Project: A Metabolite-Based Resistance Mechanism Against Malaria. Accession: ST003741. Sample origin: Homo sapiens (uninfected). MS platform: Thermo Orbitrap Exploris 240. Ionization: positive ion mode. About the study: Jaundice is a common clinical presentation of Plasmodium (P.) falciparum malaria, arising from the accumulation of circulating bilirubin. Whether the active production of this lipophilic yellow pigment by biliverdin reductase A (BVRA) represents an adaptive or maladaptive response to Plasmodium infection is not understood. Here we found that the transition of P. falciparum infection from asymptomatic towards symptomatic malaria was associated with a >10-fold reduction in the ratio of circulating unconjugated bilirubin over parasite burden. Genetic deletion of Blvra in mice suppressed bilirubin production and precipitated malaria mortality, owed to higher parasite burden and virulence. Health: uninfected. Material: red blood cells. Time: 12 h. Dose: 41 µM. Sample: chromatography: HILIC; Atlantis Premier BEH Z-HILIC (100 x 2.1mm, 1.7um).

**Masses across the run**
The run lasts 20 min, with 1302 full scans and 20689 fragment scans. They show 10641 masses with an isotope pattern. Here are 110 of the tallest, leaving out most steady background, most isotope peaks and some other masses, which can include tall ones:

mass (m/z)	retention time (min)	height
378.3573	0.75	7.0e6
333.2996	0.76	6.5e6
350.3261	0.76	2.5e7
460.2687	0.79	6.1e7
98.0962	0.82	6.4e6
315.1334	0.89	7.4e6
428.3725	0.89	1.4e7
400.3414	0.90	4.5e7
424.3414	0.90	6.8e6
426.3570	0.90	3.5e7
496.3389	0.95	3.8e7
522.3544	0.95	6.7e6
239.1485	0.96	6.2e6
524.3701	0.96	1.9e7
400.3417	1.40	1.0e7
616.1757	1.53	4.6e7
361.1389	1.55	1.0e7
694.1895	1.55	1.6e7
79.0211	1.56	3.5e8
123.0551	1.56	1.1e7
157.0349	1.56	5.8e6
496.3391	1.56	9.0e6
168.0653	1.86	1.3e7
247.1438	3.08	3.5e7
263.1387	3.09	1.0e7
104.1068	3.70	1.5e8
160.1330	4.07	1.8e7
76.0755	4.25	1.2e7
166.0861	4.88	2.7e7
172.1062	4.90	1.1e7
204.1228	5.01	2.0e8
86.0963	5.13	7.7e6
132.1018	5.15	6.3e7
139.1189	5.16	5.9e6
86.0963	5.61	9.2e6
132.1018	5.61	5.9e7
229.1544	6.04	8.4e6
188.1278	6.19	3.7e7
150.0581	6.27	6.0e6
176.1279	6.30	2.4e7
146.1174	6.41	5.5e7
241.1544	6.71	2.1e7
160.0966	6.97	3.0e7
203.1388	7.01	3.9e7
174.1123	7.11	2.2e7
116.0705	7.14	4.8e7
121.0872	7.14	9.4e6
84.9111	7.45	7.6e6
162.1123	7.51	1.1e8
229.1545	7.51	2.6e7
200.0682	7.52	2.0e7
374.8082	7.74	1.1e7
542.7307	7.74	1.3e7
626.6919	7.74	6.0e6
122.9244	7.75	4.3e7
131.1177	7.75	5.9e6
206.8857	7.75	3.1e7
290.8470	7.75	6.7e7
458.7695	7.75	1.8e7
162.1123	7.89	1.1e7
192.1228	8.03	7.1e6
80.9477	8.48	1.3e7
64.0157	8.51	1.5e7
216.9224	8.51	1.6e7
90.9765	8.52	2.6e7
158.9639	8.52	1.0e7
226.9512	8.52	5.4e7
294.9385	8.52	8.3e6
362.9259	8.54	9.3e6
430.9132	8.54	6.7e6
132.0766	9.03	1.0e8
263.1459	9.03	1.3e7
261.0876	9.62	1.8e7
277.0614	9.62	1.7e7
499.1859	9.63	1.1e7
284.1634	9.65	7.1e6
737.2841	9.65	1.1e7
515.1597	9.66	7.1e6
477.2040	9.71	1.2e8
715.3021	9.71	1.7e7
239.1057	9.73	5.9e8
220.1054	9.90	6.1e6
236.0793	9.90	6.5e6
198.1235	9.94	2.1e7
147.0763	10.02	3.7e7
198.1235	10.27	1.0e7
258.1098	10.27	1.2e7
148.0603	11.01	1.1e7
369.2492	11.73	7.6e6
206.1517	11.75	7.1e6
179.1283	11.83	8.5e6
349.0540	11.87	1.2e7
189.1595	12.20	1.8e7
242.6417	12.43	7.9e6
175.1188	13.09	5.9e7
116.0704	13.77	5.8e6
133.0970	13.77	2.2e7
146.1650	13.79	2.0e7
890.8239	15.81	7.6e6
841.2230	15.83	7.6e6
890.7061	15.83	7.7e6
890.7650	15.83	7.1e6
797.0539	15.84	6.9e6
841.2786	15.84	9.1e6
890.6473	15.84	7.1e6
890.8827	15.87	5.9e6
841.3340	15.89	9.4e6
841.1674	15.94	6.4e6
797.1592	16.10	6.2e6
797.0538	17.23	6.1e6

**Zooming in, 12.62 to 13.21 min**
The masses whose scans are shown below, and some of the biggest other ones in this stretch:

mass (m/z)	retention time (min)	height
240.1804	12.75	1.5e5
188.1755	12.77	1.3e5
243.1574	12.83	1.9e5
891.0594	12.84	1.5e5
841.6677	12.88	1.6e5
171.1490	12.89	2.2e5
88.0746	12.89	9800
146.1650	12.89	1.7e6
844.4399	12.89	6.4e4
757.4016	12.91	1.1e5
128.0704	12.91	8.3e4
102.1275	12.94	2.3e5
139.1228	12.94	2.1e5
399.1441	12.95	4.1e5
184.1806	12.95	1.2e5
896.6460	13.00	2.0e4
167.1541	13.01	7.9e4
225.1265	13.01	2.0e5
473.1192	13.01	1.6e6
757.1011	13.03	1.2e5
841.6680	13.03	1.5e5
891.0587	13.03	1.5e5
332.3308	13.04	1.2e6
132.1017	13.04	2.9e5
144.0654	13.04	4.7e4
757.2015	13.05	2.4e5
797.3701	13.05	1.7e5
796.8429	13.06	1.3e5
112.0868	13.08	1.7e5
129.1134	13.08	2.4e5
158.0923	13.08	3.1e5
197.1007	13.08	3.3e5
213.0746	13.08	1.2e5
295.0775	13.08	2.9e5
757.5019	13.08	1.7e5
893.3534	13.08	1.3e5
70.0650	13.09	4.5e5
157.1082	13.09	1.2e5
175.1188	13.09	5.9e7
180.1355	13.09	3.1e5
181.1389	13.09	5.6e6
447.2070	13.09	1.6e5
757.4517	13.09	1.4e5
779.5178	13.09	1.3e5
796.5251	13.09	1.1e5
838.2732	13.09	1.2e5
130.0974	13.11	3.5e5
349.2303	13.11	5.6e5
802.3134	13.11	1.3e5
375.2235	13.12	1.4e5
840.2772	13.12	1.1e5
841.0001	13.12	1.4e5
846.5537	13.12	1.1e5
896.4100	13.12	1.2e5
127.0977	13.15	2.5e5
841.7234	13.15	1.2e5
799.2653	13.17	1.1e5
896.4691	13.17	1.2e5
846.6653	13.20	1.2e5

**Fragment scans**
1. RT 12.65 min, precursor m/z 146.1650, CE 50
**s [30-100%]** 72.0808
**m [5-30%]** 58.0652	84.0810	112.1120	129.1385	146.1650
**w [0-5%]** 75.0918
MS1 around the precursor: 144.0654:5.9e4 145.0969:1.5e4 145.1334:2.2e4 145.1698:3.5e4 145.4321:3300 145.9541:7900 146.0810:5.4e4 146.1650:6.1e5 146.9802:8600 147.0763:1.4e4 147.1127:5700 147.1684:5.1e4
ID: Neutral formula C7H19N3 ([M+H]+); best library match spermidine, SMILES C(N)CCCNCCCN.
Peak assignments: 58.0652: C3H8N+ loss of C4H12N2; 72.0808: C4H10N+ from *CCCCN; 75.0918: C3H11N2+ loss of C4H9N; 129.1385: C7H17N2+ loss of NH3; 146.1650: C7H20N3+ precursor

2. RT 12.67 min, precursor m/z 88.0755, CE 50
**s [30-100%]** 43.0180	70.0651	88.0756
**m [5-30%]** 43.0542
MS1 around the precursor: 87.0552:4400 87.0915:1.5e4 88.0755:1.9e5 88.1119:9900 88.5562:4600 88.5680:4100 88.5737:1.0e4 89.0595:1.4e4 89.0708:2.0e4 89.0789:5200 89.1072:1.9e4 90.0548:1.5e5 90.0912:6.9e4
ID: Ion C4H10NO+, likely [M+H]+ of C4H9NO; structure open. (p = 0.93).
Peak assignments: 43.0180: C2H3O+ loss of C2H7N; 43.0542: C3H7+ loss of CH3NO; 70.0651: C4H8N+ loss of H2O; 88.0756: C4H10NO+ precursor

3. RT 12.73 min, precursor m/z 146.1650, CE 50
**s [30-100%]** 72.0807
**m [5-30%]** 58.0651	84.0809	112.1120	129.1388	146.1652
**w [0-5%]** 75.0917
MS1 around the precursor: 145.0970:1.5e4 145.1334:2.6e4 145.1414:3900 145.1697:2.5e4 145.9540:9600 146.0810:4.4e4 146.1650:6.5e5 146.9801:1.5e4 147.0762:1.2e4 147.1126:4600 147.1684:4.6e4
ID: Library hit: spermidine; C7H19N3; [M+H]+; NCCCCNCCCN.
Peak assignments: 58.0651: C3H8N+ loss of C4H12N2; 72.0807: C4H10N+ from *CCCCN; 75.0917: C3H11N2+ loss of C4H9N; 129.1388: C7H17N2+ loss of NH3; 146.1652: C7H20N3+ precursor

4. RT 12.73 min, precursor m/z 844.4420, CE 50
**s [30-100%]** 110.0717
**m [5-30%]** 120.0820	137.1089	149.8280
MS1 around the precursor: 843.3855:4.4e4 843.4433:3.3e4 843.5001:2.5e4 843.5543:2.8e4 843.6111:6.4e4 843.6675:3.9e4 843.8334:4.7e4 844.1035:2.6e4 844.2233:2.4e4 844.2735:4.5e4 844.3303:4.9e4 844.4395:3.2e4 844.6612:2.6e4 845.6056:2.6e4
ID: Ion formula probably C37H58N13O10+. This scan alone may not settle the call. (p = 0.71) The spectrum may be mixed.
Peak assignments: 110.0717: C5H8N3+

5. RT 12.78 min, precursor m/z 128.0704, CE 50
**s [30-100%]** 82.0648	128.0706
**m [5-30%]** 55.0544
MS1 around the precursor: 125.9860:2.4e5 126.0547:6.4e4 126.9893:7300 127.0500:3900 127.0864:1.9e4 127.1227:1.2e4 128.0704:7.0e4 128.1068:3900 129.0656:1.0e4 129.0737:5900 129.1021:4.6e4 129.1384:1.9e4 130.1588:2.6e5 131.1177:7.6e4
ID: The ion is C6H10NO2+. (p = 1.00).
Peak assignments: 55.0544: C4H7+ loss of C2H3NO2; 82.0648: C5H8N+ loss of CH2O2; 128.0706: C6H10NO2+ precursor
Candidates, with the chance of each: O=C(O)C1=NCCCC1 as [M+H]+: 0.31; Isoguvacine, O=C(O)C1=CCNCC1 as [M+H]+: 0.07; O=C(O)C1CCC(O)CN1 as [M+H-H2O]+: 0.04; 4-Methylene-proline, C=C1CNC(C(=O)O)C1 as [M+H]+: 0.04; other: 0.54

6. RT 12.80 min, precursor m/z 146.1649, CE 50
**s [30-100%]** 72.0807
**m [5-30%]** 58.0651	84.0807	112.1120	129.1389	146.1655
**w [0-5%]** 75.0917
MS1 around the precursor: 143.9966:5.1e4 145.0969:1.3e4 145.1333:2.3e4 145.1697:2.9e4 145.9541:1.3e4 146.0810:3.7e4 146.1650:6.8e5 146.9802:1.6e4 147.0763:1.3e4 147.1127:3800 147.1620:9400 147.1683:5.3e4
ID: Putatively spermidine (C7H19N3, [M+H]+): N(CCCN)CCCCN.
Peak assignments: 58.0651: C3H8N+ loss of C4H12N2; 72.0807: C4H10N+ from *CCCCN; 75.0917: C3H11N2+ loss of C4H9N; 129.1389: C7H17N2+ loss of NH3; 146.1655: C7H20N3+ precursor

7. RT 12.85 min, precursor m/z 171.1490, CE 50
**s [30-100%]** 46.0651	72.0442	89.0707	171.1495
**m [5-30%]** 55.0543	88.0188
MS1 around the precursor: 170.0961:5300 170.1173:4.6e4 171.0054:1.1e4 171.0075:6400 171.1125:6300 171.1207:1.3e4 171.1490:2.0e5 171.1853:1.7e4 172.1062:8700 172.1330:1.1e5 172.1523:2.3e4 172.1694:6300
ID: Ion C9H19N2O+, likely [M+H]+ of C9H18N2O; structure open. (p = 0.99). Class: Organic carbonic acids and derivatives.
Peak assignments: 46.0651: C2H8N+; 55.0543: C4H7+; 72.0442: C3H6NO+ loss of C6H13N; 89.0707: C3H9N2O+ loss of C6H10; 171.1495: C9H19N2O+ precursor
Candidates for C9H18N2O [M+H]+, with the chance of each: 3-Cyclohexyl-1,1-dimethylurea, CN(C)C(=O)NC1CCCCC1: 0.31; other: 0.69

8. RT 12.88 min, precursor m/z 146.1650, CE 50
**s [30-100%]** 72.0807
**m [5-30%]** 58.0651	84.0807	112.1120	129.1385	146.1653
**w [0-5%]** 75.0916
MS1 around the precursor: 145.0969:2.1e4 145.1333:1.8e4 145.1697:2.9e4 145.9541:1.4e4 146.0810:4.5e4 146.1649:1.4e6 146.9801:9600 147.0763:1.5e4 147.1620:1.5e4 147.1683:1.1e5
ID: [M+H]+ of spermidine (C7H19N3); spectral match. NCCCCNCCCN.
Peak assignments: 58.0651: C3H8N+ loss of C4H12N2; 72.0807: C4H10N+ from *CCCCN; 75.0916: C3H11N2+ loss of C4H9N; 129.1385: C7H17N2+ loss of NH3; 146.1653: C7H20N3+ precursor

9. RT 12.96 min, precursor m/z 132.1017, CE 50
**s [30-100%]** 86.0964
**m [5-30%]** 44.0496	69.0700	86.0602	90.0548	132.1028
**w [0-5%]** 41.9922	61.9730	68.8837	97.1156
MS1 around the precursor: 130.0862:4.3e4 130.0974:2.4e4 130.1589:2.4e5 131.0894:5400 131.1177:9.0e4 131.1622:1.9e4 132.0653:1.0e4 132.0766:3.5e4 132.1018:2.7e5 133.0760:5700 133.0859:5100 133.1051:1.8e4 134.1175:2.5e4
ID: Likely Leucine, CC(C)CC(N)C(=O)O or a close isomer (C6H13NO2, [M+H]+). (p = 0.81). Class: Carboxylic acids and derivatives.
Peak assignments: 44.0496: C2H6N+ loss of C4H8O2; 69.0700: C5H9+ loss of CH5NO2; 86.0602: C4H8NO+ loss of C2H6O; 86.0964: C5H12N+ loss of CH2O2; 90.0548: C3H8NO2+ loss of C3H6; 132.1028: C6H14NO2+ precursor

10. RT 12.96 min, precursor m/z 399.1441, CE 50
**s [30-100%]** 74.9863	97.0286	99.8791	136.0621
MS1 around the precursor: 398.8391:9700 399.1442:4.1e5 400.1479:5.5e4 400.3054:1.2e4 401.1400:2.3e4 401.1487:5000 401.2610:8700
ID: Ion formula probably C15H23N6O5S+. (p = 0.84).
Peak assignments: 97.0286: C5H5O2+; 136.0621: C5H6N5+

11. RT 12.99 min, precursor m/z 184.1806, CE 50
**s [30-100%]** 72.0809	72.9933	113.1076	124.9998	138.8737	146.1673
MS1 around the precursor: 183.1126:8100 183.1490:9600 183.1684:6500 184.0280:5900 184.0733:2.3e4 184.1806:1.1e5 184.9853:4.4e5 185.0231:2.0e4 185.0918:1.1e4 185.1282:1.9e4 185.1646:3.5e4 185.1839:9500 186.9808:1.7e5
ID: Ion formula probably C10H22N3+. Some main peaks are unassigned, so the spectrum may be mixed.

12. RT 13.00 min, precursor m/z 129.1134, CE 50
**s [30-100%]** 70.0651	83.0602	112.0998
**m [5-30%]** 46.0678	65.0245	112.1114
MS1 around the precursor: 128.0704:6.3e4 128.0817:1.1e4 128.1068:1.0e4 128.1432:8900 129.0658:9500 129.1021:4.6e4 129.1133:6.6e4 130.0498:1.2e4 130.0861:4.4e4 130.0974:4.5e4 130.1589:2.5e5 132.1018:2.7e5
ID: The ion is C5H13N4+. This scan alone may not settle the call. (p = 0.92).
Peak assignments: 70.0651: C4H8N+ loss of CH5N3; 83.0602: C4H7N2+ loss of CH6N2
Candidates for C5H12N4 [M+H]+, with the chance of each: 1,2,6,9-tetrazaspiro[4.4]nonane, C1CC2(NCCN2)NN1: 0.08; 5-(2-aminoethyl)-4,5-dihydro-1H-imidazol-2-amine, NCCC1CN=C(N)N1: 0.03; 1,3,7,8-tetrazaspiro[4.4]nonane, C1NCC2(CNNC2)N1: 0.03; other: 0.86

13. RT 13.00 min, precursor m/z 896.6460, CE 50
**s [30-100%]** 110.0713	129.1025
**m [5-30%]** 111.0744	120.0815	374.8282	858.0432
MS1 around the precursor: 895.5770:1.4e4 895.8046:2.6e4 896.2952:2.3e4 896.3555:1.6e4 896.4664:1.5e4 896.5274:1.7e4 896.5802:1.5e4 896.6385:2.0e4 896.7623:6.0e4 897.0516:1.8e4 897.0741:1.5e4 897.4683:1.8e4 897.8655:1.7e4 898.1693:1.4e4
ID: Small ions: 129.1025 C6H13N2O+, 110.0713 C5H8N3+. Often a marker: 110.0713 (histidine immonium); isomers are possible. No formula scored well. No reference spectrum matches. The spectrum may be mixed.

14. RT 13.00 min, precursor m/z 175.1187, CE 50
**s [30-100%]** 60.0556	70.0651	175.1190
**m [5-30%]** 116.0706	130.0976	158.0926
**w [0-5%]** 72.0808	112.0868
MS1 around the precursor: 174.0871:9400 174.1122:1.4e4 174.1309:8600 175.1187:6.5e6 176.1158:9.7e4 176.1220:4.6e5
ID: C6H14N4O2, seen as [M+H]+. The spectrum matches Arginine, N=C(N)NCCCC(N)C(=O)O (MSI level 2).
Peak assignments: 70.0651: C4H8N+; 72.0808: C4H10N+; 112.0868: C5H10N3+ loss of CH5NO2; 116.0706: C5H10NO2+ from *CCCC(N)C(=O)O; 130.0976: C5H12N3O+ loss of CH3NO; 158.0926: C6H12N3O2+ loss of NH3; 175.1190: C6H15N4O2+ precursor

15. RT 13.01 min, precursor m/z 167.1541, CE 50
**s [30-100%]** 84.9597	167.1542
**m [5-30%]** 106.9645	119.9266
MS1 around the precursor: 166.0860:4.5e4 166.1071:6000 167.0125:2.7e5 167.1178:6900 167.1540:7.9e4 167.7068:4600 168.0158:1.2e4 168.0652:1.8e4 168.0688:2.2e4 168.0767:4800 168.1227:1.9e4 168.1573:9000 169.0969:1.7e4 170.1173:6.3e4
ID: Ion formula probably C10H19N2+. Some main peaks are unassigned, so the spectrum may be mixed. The spectrum may be mixed.

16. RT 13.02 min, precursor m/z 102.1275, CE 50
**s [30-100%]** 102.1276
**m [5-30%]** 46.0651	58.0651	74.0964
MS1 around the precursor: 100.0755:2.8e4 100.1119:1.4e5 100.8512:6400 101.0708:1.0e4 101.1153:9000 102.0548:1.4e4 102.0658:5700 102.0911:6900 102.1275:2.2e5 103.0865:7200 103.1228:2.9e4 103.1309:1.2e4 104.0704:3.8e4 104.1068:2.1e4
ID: Likely Triethylamine, CCN(CC)CC (C6H15N, [M+H]+). (p = 0.71).
Peak assignments: 46.0651: C2H8N+ loss of C4H8; 58.0651: C3H8N+ loss of C3H8; 74.0964: C4H12N+ loss of C2H4; 102.1276: C6H16N+ precursor
Candidates for C6H15N [M+H]+, with the chance of each: Triethylamine, CCN(CC)CC: 0.71; other: 0.29

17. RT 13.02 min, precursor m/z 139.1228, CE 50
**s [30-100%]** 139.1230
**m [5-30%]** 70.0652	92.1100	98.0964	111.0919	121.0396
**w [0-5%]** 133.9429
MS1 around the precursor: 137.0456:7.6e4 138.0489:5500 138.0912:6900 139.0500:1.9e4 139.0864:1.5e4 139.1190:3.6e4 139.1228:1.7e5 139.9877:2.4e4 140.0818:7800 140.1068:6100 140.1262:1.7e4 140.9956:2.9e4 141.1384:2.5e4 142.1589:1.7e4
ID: The ion is C8H15N2+. (p = 0.99).
Peak assignments: 70.0652: C4H8N+ loss of C4H7N; 98.0964: C6H12N+ loss of C2H3N; 111.0919: C6H11N2+ loss of C2H4; 139.1230: C8H15N2+ precursor

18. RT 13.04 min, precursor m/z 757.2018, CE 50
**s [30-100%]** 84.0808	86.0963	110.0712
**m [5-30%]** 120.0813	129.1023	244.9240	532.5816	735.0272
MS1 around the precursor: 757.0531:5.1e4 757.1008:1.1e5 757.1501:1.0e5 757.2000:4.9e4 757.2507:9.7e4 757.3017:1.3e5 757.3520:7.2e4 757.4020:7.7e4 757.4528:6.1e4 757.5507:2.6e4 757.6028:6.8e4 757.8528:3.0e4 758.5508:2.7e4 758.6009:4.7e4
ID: Small ions: 129.1023 C6H13N2O+, 110.0712 C5H8N3+, 86.0963 C5H12N+, 84.0808 C5H10N+. Often a marker: 110.0712 (histidine immonium), 86.0963 (leucine or isoleucine immonium), 84.0808 (lysine or pipecolate immonium); isomers are possible. No formula scored well. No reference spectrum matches. The spectrum may be mixed.

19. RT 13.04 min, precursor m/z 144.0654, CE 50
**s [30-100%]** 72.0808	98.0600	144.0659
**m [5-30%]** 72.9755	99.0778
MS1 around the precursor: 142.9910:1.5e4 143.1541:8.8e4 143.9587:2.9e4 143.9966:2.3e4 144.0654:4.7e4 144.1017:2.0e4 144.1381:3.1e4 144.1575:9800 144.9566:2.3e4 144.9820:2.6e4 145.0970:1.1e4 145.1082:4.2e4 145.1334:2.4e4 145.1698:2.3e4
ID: Ion C6H10NO3+, likely [M+H]+ of C6H9NO3; structure open. (p = 0.86) The spectrum may be mixed.
Peak assignments: 72.0808: C4H10N+ loss of C2O3; 98.0600: C5H8NO+ loss of CH2O2; 144.0659: C6H10NO3+ precursor
Candidates for C6H9NO3 [M+H]+, with the chance of each: Trimethadione, CN1C(=O)OC(C)(C)C1=O: 0.41; other: 0.59

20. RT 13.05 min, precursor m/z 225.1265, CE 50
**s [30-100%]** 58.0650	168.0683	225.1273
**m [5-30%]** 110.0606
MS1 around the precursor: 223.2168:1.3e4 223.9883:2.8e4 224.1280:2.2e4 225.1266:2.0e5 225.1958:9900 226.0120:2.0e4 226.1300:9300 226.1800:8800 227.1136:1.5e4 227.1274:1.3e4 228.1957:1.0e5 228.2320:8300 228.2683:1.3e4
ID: Ion C8H21N2O3S+, likely [M+H]+ of C8H20N2O3S; structure open. (p = 0.76).
Peak assignments: 58.0650: C3H8N+; 110.0606: C6H8NO+; 168.0683: C5H14NO3S+ loss of C3H7N; 225.1273: C8H21N2O3S+ precursor

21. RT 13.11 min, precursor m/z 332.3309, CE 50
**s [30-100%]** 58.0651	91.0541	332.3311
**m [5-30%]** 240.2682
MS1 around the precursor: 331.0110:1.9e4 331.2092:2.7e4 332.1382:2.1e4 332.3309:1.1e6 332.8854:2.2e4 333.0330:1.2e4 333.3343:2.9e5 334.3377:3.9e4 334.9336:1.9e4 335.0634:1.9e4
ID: The ion is C23H42N+. (p = 1.00). Class: Benzene and substituted derivatives.
Peak assignments: 58.0651: C3H8N+; 91.0541: C7H7+; 240.2682: C16H34N+ loss of C7H8; 332.3311: C23H42N+ precursor

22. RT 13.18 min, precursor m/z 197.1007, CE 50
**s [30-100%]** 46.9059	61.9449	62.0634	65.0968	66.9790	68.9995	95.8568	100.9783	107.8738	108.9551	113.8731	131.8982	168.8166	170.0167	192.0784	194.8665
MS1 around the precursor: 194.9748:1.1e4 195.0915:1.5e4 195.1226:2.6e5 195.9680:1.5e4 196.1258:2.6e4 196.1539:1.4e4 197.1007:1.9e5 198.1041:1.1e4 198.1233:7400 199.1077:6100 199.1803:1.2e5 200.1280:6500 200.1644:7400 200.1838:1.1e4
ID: Comes out with scan 14, and the two masses fit one molecule, C6H14N4O2, as [M+H]+ there and [M+Na]+ here. The ion is then C6H14N4NaO2+.

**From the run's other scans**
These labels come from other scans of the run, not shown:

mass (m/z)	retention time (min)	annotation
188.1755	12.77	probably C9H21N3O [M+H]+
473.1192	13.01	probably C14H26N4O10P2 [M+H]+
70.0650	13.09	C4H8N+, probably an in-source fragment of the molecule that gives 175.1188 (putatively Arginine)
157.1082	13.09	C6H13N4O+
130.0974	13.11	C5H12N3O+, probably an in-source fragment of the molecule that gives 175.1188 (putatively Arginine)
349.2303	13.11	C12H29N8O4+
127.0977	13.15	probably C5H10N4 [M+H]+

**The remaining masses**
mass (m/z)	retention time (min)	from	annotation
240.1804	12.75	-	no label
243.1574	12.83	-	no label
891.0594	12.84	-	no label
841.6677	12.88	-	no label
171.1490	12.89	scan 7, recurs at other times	probably C9H18N2O [M+H]+ (perhaps background, or a peak's tail)
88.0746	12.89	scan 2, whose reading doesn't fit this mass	no label
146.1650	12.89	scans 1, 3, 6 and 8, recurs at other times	putatively spermidine, C7H19N3 [M+H]+ (perhaps background, or a peak's tail)
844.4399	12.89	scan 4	tentatively C37H58N13O10+ (the spectrum may be mixed)
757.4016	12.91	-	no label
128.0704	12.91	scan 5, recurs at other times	C6H10NO2+ (perhaps background, or a peak's tail)
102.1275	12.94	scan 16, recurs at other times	likely Triethylamine, C6H15N [M+H]+, usually a lab contaminant (perhaps background, or a peak's tail)
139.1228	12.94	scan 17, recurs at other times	C8H15N2+ (perhaps background, or a peak's tail)
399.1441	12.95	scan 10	tentatively C15H23N6O5S+
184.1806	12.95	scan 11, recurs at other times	tentatively C10H22N3+ (the spectrum may be mixed) (perhaps background, or a peak's tail)
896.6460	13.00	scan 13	no label
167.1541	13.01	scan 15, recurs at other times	tentatively C10H19N2+ (the spectrum may be mixed) (perhaps background, or a peak's tail)
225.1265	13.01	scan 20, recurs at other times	probably C8H20N2O3S [M+H]+ (perhaps background, or a peak's tail)
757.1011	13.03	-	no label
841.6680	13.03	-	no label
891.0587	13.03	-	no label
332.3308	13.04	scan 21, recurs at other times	C23H42N+ (perhaps background, or a peak's tail)
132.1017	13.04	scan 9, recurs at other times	likely Leucine or an isomer, C6H13NO2 [M+H]+ (perhaps background, or a peak's tail)
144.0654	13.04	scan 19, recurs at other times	probably C6H9NO3 [M+H]+ (the spectrum may be mixed) (perhaps background, or a peak's tail)
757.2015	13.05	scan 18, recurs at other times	no label (perhaps background, or a peak's tail)
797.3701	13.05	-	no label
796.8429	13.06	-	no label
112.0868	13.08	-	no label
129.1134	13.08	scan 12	probably C5H13N4+
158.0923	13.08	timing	probably [M+H-NH3]+ of the molecule that gives 175.1188 (putatively Arginine)
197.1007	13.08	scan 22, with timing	probably [M+Na]+ of the molecule that gives 175.1188 (putatively Arginine)
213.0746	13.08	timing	probably [M+K]+ of the molecule that gives 175.1188 (putatively Arginine)
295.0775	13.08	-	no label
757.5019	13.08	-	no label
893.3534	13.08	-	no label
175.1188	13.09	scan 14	putatively Arginine, C6H14N4O2 [M+H]+
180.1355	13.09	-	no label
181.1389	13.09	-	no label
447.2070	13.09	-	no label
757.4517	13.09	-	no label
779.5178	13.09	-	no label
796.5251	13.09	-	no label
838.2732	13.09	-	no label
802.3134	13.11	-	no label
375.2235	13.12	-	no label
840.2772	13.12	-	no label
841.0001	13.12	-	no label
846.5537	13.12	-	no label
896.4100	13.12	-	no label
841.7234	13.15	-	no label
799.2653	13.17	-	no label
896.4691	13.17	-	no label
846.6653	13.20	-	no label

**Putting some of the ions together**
- At 13.09 min, 6 masses probably come from one molecule, putatively Arginine (C6H14N4O2): 175.1188 [M+H]+, 197.1007 [M+Na]+, 213.0746 [M+K]+, 158.0923 [M+H-NH3]+, 70.0650 fragment and 130.0974 fragment.